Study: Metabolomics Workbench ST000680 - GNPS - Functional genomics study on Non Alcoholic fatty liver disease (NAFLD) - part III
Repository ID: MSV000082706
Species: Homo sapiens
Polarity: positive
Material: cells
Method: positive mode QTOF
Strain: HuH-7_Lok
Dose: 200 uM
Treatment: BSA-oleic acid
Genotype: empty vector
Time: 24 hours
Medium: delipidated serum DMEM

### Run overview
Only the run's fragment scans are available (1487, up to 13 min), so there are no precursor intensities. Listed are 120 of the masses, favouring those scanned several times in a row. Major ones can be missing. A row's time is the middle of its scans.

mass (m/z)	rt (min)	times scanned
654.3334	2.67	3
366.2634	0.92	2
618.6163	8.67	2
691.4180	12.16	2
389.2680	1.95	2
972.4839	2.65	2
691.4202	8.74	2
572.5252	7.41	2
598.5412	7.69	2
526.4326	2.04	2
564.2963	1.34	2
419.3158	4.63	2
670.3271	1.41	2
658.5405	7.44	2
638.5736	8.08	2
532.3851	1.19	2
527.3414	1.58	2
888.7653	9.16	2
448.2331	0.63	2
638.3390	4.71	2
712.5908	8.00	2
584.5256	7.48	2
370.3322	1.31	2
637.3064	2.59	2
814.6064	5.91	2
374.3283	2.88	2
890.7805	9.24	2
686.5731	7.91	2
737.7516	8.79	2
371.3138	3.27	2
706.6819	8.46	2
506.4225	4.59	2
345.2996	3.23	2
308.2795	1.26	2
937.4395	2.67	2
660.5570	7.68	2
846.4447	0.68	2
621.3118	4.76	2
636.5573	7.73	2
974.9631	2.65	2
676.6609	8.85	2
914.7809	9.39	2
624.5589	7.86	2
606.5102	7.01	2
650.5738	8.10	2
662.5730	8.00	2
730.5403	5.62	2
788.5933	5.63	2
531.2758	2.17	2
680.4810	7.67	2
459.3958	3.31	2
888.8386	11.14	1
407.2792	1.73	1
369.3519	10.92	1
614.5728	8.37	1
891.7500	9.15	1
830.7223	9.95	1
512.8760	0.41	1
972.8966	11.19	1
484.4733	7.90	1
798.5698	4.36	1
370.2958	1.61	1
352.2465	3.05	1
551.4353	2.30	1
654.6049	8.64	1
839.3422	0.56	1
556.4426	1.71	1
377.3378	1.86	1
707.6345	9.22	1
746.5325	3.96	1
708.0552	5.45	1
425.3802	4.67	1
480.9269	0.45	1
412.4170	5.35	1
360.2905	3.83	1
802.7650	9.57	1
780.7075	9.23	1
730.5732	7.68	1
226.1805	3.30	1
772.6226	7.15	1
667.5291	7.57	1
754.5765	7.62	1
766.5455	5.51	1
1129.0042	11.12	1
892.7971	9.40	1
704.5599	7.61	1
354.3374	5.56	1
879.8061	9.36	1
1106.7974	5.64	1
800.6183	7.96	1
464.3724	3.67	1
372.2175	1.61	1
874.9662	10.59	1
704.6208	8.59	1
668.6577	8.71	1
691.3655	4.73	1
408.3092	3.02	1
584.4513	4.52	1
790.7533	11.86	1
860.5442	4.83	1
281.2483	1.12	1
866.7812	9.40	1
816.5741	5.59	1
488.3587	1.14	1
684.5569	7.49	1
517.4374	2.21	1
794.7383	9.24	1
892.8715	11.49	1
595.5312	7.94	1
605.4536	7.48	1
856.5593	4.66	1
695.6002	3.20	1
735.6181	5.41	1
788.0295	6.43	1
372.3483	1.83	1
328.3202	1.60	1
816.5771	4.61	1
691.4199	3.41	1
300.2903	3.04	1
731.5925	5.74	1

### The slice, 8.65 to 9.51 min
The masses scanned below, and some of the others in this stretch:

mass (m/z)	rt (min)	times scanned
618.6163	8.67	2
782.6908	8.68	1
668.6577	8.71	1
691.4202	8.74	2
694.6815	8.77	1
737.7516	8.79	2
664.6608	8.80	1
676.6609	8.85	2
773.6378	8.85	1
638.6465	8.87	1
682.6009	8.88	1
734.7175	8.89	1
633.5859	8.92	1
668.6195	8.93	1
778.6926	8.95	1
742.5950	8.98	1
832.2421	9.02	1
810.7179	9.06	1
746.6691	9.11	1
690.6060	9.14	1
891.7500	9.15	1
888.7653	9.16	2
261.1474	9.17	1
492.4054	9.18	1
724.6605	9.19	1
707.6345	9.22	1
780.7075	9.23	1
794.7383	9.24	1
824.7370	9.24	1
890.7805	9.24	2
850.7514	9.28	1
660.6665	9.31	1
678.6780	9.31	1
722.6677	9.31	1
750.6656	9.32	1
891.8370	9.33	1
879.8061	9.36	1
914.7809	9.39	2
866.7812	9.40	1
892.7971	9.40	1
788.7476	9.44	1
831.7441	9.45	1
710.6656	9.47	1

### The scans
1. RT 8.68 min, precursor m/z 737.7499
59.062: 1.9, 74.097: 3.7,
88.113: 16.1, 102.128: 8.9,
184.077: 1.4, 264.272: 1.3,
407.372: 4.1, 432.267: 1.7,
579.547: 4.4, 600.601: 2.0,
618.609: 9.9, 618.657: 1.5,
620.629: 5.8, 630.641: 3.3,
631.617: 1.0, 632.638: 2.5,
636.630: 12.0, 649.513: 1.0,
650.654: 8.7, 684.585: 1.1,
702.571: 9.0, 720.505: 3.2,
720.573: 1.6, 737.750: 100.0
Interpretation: Fragments with one fitting formula: 102.128 C6H16N+, 88.113 C5H14N+, 74.097 C4H12N+. Formula candidates: C47H97N2O3+ 0.19.

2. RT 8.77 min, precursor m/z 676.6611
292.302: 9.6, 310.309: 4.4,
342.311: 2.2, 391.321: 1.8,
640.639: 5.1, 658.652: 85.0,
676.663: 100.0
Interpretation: Tentatively the lipid Cer 44:2;O2 (C44H85NO3, [M+H]+).
Fragment ions:
- m/z 676.663 precursor
- m/z 658.652 C44H84NO2+
- m/z 640.639 C44H82NO+
- m/z 310.309 C20H40NO+
- m/z 292.302 C20H38N+

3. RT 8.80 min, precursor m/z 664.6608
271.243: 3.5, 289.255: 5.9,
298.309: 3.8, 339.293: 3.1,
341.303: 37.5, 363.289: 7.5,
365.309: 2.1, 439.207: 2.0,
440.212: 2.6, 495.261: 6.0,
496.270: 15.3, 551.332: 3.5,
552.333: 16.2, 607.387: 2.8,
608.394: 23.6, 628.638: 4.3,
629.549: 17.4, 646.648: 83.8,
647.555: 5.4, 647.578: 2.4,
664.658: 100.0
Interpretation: Tentatively the lipid Cer 43:1;O2 (C43H85NO3, [M+H]+).

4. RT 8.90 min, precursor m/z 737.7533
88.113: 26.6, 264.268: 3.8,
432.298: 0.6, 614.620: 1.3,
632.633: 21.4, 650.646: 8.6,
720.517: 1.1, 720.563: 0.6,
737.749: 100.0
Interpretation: Fragments with one fitting formula: 88.113 C5H14N+. Formula candidates: C47H97N2O3+ 0.23.

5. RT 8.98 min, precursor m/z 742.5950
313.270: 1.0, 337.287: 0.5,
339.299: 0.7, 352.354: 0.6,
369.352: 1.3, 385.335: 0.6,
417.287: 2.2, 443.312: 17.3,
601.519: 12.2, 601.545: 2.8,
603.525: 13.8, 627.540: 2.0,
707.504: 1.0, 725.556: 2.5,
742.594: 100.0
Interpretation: Tentative composition C46H80NO6+.
Fragment ions:
- m/z 742.594 precursor
- m/z 603.525 C38H69NO4+•
- m/z 601.545 C39H71NO3+•
- m/z 601.519 C39H69O4+
- m/z 417.287 C25H39NO4+•
- m/z 369.352 C27H45+

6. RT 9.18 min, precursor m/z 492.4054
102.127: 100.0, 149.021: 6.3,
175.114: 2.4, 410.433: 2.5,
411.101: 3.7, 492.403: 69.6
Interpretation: Tentative composition C30H54NO4+.

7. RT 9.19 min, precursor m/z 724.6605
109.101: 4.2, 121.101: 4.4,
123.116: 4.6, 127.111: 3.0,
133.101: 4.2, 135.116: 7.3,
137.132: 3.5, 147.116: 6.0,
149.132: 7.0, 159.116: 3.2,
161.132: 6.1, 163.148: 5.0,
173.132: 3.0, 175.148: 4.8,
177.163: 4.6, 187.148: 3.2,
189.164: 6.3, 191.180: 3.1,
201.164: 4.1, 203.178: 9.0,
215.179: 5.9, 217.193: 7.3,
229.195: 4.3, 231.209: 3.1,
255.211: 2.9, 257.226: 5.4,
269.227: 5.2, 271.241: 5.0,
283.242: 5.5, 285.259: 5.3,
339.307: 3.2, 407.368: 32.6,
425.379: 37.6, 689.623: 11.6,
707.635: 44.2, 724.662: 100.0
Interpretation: Ion C48H86NO3+, likely [M+NH4]+ of C48H82O3; structure open.
Fragment ions:
- m/z 724.662 precursor
- m/z 707.635 C48H83O3+
- m/z 689.623 C48H81O2+
- m/z 425.379 C30H49O+
- m/z 407.368 C30H47+
- m/z 339.307 C25H39+
- m/z 285.259 C21H33+
- m/z 283.242 C21H31+
- m/z 271.241 C20H31+
- m/z 269.227 C20H29+
- m/z 257.226 C19H29+
- m/z 255.211 C19H27+
- m/z 229.195 C17H25+
- m/z 215.179 C16H23+
- m/z 203.178 C15H23+
- m/z 201.164 C15H21+
- m/z 191.180 C14H23+
- m/z 189.164 C14H21+
- m/z 187.148 C14H19+
- m/z 177.163 C13H21+
- m/z 175.148 C13H19+
- m/z 173.132 C13H17+
- m/z 163.148 C12H19+
- m/z 161.132 C12H17+
- m/z 159.116 C12H15+
- m/z 149.132 C11H17+
- m/z 147.116 C11H15+
- m/z 137.132 C10H17+
- m/z 135.116 C10H15+
- m/z 133.101 C10H13+
- m/z 127.111 C8H15O+
- m/z 123.116 C9H15+
- m/z 121.101 C9H13+
- m/z 109.101 C8H13+

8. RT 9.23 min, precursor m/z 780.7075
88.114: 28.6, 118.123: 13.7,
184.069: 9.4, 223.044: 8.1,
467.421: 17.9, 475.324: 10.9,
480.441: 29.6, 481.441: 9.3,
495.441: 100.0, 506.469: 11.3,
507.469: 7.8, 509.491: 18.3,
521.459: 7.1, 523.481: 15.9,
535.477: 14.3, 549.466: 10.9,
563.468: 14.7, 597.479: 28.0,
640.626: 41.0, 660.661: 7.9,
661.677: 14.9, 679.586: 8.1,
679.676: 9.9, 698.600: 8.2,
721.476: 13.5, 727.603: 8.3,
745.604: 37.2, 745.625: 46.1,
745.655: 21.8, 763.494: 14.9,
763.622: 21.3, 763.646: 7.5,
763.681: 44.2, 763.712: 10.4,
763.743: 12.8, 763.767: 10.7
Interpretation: The ion is C48H94NO6+.

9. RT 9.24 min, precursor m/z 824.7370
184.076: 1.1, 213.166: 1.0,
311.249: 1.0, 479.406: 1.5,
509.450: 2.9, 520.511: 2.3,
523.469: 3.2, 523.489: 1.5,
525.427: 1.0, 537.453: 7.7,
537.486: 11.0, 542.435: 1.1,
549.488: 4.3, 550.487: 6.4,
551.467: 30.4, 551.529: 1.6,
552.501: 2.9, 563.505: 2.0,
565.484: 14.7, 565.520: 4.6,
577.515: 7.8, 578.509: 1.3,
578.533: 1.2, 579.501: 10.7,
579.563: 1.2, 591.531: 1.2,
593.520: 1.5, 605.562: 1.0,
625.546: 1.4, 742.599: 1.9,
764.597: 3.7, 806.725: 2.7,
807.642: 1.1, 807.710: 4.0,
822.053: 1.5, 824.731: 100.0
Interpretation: Tentative composition C50H98NO7+.
Fragment ions:
- m/z 824.731 precursor
- m/z 807.710 C50H95O7+
- m/z 806.725 C50H96NO6+
- m/z 579.501 C36H67O5+
- m/z 577.515 C37H69O4+
- m/z 565.520 C36H69O4+
- m/z 565.484 C35H65O5+
- m/z 563.505 C36H67O4+
- m/z 552.501 C34H66NO4+
- m/z 551.467 C34H63O5+
- m/z 549.488 C35H65O4+
- m/z 537.486 C34H65O4+
- m/z 537.453 C33H61O5+
- m/z 523.469 C33H63O4+
- m/z 520.511 C34H66NO2+
- m/z 479.406 C30H55O4+

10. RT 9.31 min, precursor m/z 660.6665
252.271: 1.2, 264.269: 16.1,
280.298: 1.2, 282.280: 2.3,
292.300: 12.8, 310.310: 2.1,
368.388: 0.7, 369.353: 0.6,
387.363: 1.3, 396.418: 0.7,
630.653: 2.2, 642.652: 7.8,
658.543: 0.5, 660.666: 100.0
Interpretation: The ion is C44H86NO2+. Likely class: Sphingolipids.
Fragment ions:
- m/z 660.666 precursor
- m/z 642.652 C44H84NO+
- m/z 630.653 C43H84NO+
- m/z 396.418 C26H54NO+
- m/z 368.388 C24H50NO+
- m/z 310.310 C20H40NO+
- m/z 292.300 C20H38N+
- m/z 282.280 C18H36NO+
- m/z 264.269 C18H34N+

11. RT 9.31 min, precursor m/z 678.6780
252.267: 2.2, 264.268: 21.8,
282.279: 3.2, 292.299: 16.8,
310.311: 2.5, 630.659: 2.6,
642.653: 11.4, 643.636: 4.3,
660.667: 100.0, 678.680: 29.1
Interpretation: Tentatively the lipid Cer 44:1;O2 (C44H87NO3, [M+H]+).
Fragment ions:
- m/z 678.680 precursor
- m/z 660.667 C44H86NO2+
- m/z 643.636 C44H83O2+
- m/z 642.653 C44H84NO+
- m/z 292.299 C20H38N+
- m/z 264.268 C18H34N+

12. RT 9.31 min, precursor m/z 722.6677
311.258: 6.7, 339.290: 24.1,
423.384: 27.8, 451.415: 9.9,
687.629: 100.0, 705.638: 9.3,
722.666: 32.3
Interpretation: diacylglycerol; DG 42:2; C45H84O5; [M+NH4]+.
Fragment ions:
- m/z 722.666 precursor
- m/z 705.638 C45H85O5+
- m/z 687.629 C45H83O4+
- m/z 451.415 C29H55O3+
- m/z 423.384 C27H51O3+
- m/z 339.290 C21H39O3+
- m/z 311.258 C19H35O3+

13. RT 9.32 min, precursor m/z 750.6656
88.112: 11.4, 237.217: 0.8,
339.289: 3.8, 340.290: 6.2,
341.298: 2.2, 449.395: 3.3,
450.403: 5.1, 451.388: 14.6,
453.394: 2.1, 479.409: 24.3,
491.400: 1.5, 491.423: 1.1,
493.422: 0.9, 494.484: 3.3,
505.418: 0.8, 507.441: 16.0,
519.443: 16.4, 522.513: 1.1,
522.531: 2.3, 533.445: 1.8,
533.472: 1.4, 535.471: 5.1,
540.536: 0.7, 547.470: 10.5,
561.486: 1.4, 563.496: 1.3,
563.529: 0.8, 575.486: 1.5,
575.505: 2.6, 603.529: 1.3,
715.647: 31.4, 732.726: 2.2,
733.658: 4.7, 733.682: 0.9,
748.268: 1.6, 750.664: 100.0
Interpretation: Precursor ion composition C46H88NO6+; no structure assigned.
Fragment ions:
- m/z 750.664 precursor
- m/z 733.658 C46H87NO5+•
- m/z 715.647 C46H85NO4+•
- m/z 575.505 C37H67O4+
- m/z 561.486 C36H65O4+
- m/z 547.470 C35H63O4+
- m/z 535.471 C34H63O4+
- m/z 519.443 C33H59O4+
- m/z 507.441 C32H59O4+
- m/z 479.409 C30H55O4+
- m/z 339.289 C21H39O3+
- m/z 88.112 C5H14N+

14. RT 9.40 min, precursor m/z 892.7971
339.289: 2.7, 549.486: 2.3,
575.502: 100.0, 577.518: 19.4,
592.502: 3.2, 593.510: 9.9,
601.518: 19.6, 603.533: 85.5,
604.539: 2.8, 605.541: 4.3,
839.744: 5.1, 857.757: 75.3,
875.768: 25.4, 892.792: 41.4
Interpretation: Ion C55H106NO7+, likely [M+NH4]+ of C55H102O7; structure open. Likely class: Glycerolipids.
Fragment ions:
- m/z 892.792 precursor
- m/z 875.768 C55H103O7+
- m/z 857.757 C55H101O6+
- m/z 839.744 C55H99O5+
- m/z 603.533 C39H71O4+
- m/z 593.510 C37H69O5+
- m/z 577.518 C37H69O4+
- m/z 575.502 C37H67O4+

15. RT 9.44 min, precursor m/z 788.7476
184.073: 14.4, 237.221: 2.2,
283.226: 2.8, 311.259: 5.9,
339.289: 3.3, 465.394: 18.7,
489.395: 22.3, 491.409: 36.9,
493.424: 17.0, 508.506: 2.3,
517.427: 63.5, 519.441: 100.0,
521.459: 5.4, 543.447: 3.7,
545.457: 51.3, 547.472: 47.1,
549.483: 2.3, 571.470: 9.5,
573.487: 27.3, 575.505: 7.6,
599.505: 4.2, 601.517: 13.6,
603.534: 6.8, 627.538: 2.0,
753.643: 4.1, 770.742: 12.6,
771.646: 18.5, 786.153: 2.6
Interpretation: Tentative composition C51H98NO4+.
Fragment ions:
- m/z 770.742 C51H96NO3+
- m/z 603.534 C39H71O4+
- m/z 575.505 C37H67O4+
- m/z 547.472 C35H63O4+
- m/z 521.459 C33H61O4+
- m/z 519.441 C33H59O4+
- m/z 493.424 C31H57O4+
- m/z 491.409 C31H55O4+
- m/z 465.394 C29H53O4+
- m/z 311.259 C19H35O3+

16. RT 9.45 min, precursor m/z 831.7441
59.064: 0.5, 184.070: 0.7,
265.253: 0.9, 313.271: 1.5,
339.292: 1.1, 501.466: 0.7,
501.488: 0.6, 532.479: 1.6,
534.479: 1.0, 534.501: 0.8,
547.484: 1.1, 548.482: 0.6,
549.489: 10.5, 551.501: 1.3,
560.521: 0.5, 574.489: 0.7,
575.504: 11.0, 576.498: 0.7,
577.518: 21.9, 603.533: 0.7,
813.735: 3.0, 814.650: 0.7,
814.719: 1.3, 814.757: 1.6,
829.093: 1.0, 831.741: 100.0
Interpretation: Ion C53H99O6+, likely [M+H]+ of C53H98O6; structure open. Likely class: Glycerolipids.
Fragment ions:
- m/z 831.741 precursor
- m/z 813.735 C53H97O5+
- m/z 577.518 C37H69O4+
- m/z 575.504 C37H67O4+
- m/z 551.501 C35H67O4+
- m/z 549.489 C35H65O4+
- m/z 265.253 C18H33O+

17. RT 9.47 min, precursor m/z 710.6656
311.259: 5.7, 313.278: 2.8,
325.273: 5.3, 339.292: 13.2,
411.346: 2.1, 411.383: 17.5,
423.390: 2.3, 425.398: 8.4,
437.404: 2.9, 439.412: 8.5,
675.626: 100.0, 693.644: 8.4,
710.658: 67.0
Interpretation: Losses from the precursor: H2O + NH3 to 675.626. Formula candidates: C44H88NO5+ 0.76. The first would be C44H84O5 as [M+NH4]+. If C44H88NO5+: fragment formulas: 675.626 C44H83O4+, 439.412 C28H55O3+, 425.398 C27H53O3+, 411.383 C26H51O3+, 325.273 C20H37O3+, 311.259 C19H35O3+.

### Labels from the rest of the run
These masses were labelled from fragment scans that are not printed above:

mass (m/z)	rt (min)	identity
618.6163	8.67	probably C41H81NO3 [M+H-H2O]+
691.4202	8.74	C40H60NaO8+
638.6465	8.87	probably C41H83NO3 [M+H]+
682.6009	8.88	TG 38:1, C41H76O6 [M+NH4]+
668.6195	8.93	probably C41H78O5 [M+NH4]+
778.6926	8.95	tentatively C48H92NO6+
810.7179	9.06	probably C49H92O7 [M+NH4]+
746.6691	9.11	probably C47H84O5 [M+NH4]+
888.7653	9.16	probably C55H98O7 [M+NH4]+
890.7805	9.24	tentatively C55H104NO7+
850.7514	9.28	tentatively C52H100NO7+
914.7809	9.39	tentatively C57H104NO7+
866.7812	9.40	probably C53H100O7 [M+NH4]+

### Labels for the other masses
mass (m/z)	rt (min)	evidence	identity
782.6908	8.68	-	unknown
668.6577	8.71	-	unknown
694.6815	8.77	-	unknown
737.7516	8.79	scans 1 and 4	unknown
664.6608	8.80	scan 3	tentatively Cer 43:1;O2, C43H85NO3 [M+H]+
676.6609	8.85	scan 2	tentatively Cer 44:2;O2, C44H85NO3 [M+H]+
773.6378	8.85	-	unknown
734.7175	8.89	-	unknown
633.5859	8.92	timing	probably [M+H-H2O]+ of the molecule that gives 668.6195 (C41H78O5)
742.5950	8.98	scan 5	tentatively C46H80NO6+
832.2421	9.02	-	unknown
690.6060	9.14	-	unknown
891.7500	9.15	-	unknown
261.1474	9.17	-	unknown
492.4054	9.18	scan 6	tentatively C30H54NO4+
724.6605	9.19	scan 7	probably C48H82O3 [M+NH4]+
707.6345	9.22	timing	probably [M+H]+ of the molecule that gives 724.6605 (C48H82O3)
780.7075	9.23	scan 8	probably C48H94NO6+
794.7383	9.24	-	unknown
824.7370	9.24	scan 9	tentatively C50H98NO7+
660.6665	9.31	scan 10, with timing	probably [M+H-H2O]+ of the molecule that gives 678.6780 (tentatively Cer 44:1;O2)
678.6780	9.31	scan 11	tentatively Cer 44:1;O2, C44H87NO3 [M+H]+
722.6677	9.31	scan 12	DG 42:2, C45H84O5 [M+NH4]+
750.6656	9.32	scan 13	C46H88NO6+
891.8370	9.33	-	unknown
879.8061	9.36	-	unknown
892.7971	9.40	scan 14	probably C55H102O7 [M+NH4]+
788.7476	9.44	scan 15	tentatively C51H98NO4+
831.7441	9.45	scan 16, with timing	probably [M+H-H2O]+ of the molecule that gives 866.7812 (C53H100O7)
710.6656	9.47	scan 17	unknown

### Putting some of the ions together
- At 8.93 min, 2 masses probably come from one molecule, C41H78O5: 668.6195 [M+NH4]+ and 633.5859 [M+H-H2O]+.
- At 9.19 min, 2 masses probably come from one molecule, C48H82O3: 724.6605 [M+NH4]+ and 707.6345 [M+H]+.
- At 9.31 min, 2 masses probably come from one molecule, tentatively Cer 44:1;O2 (C44H87NO3): 678.6780 [M+H]+ and 660.6665 [M+H-H2O]+.
- At 9.40 min, 2 masses probably come from one molecule, C53H100O7: 866.7812 [M+NH4]+ and 831.7441 [M+H-H2O]+.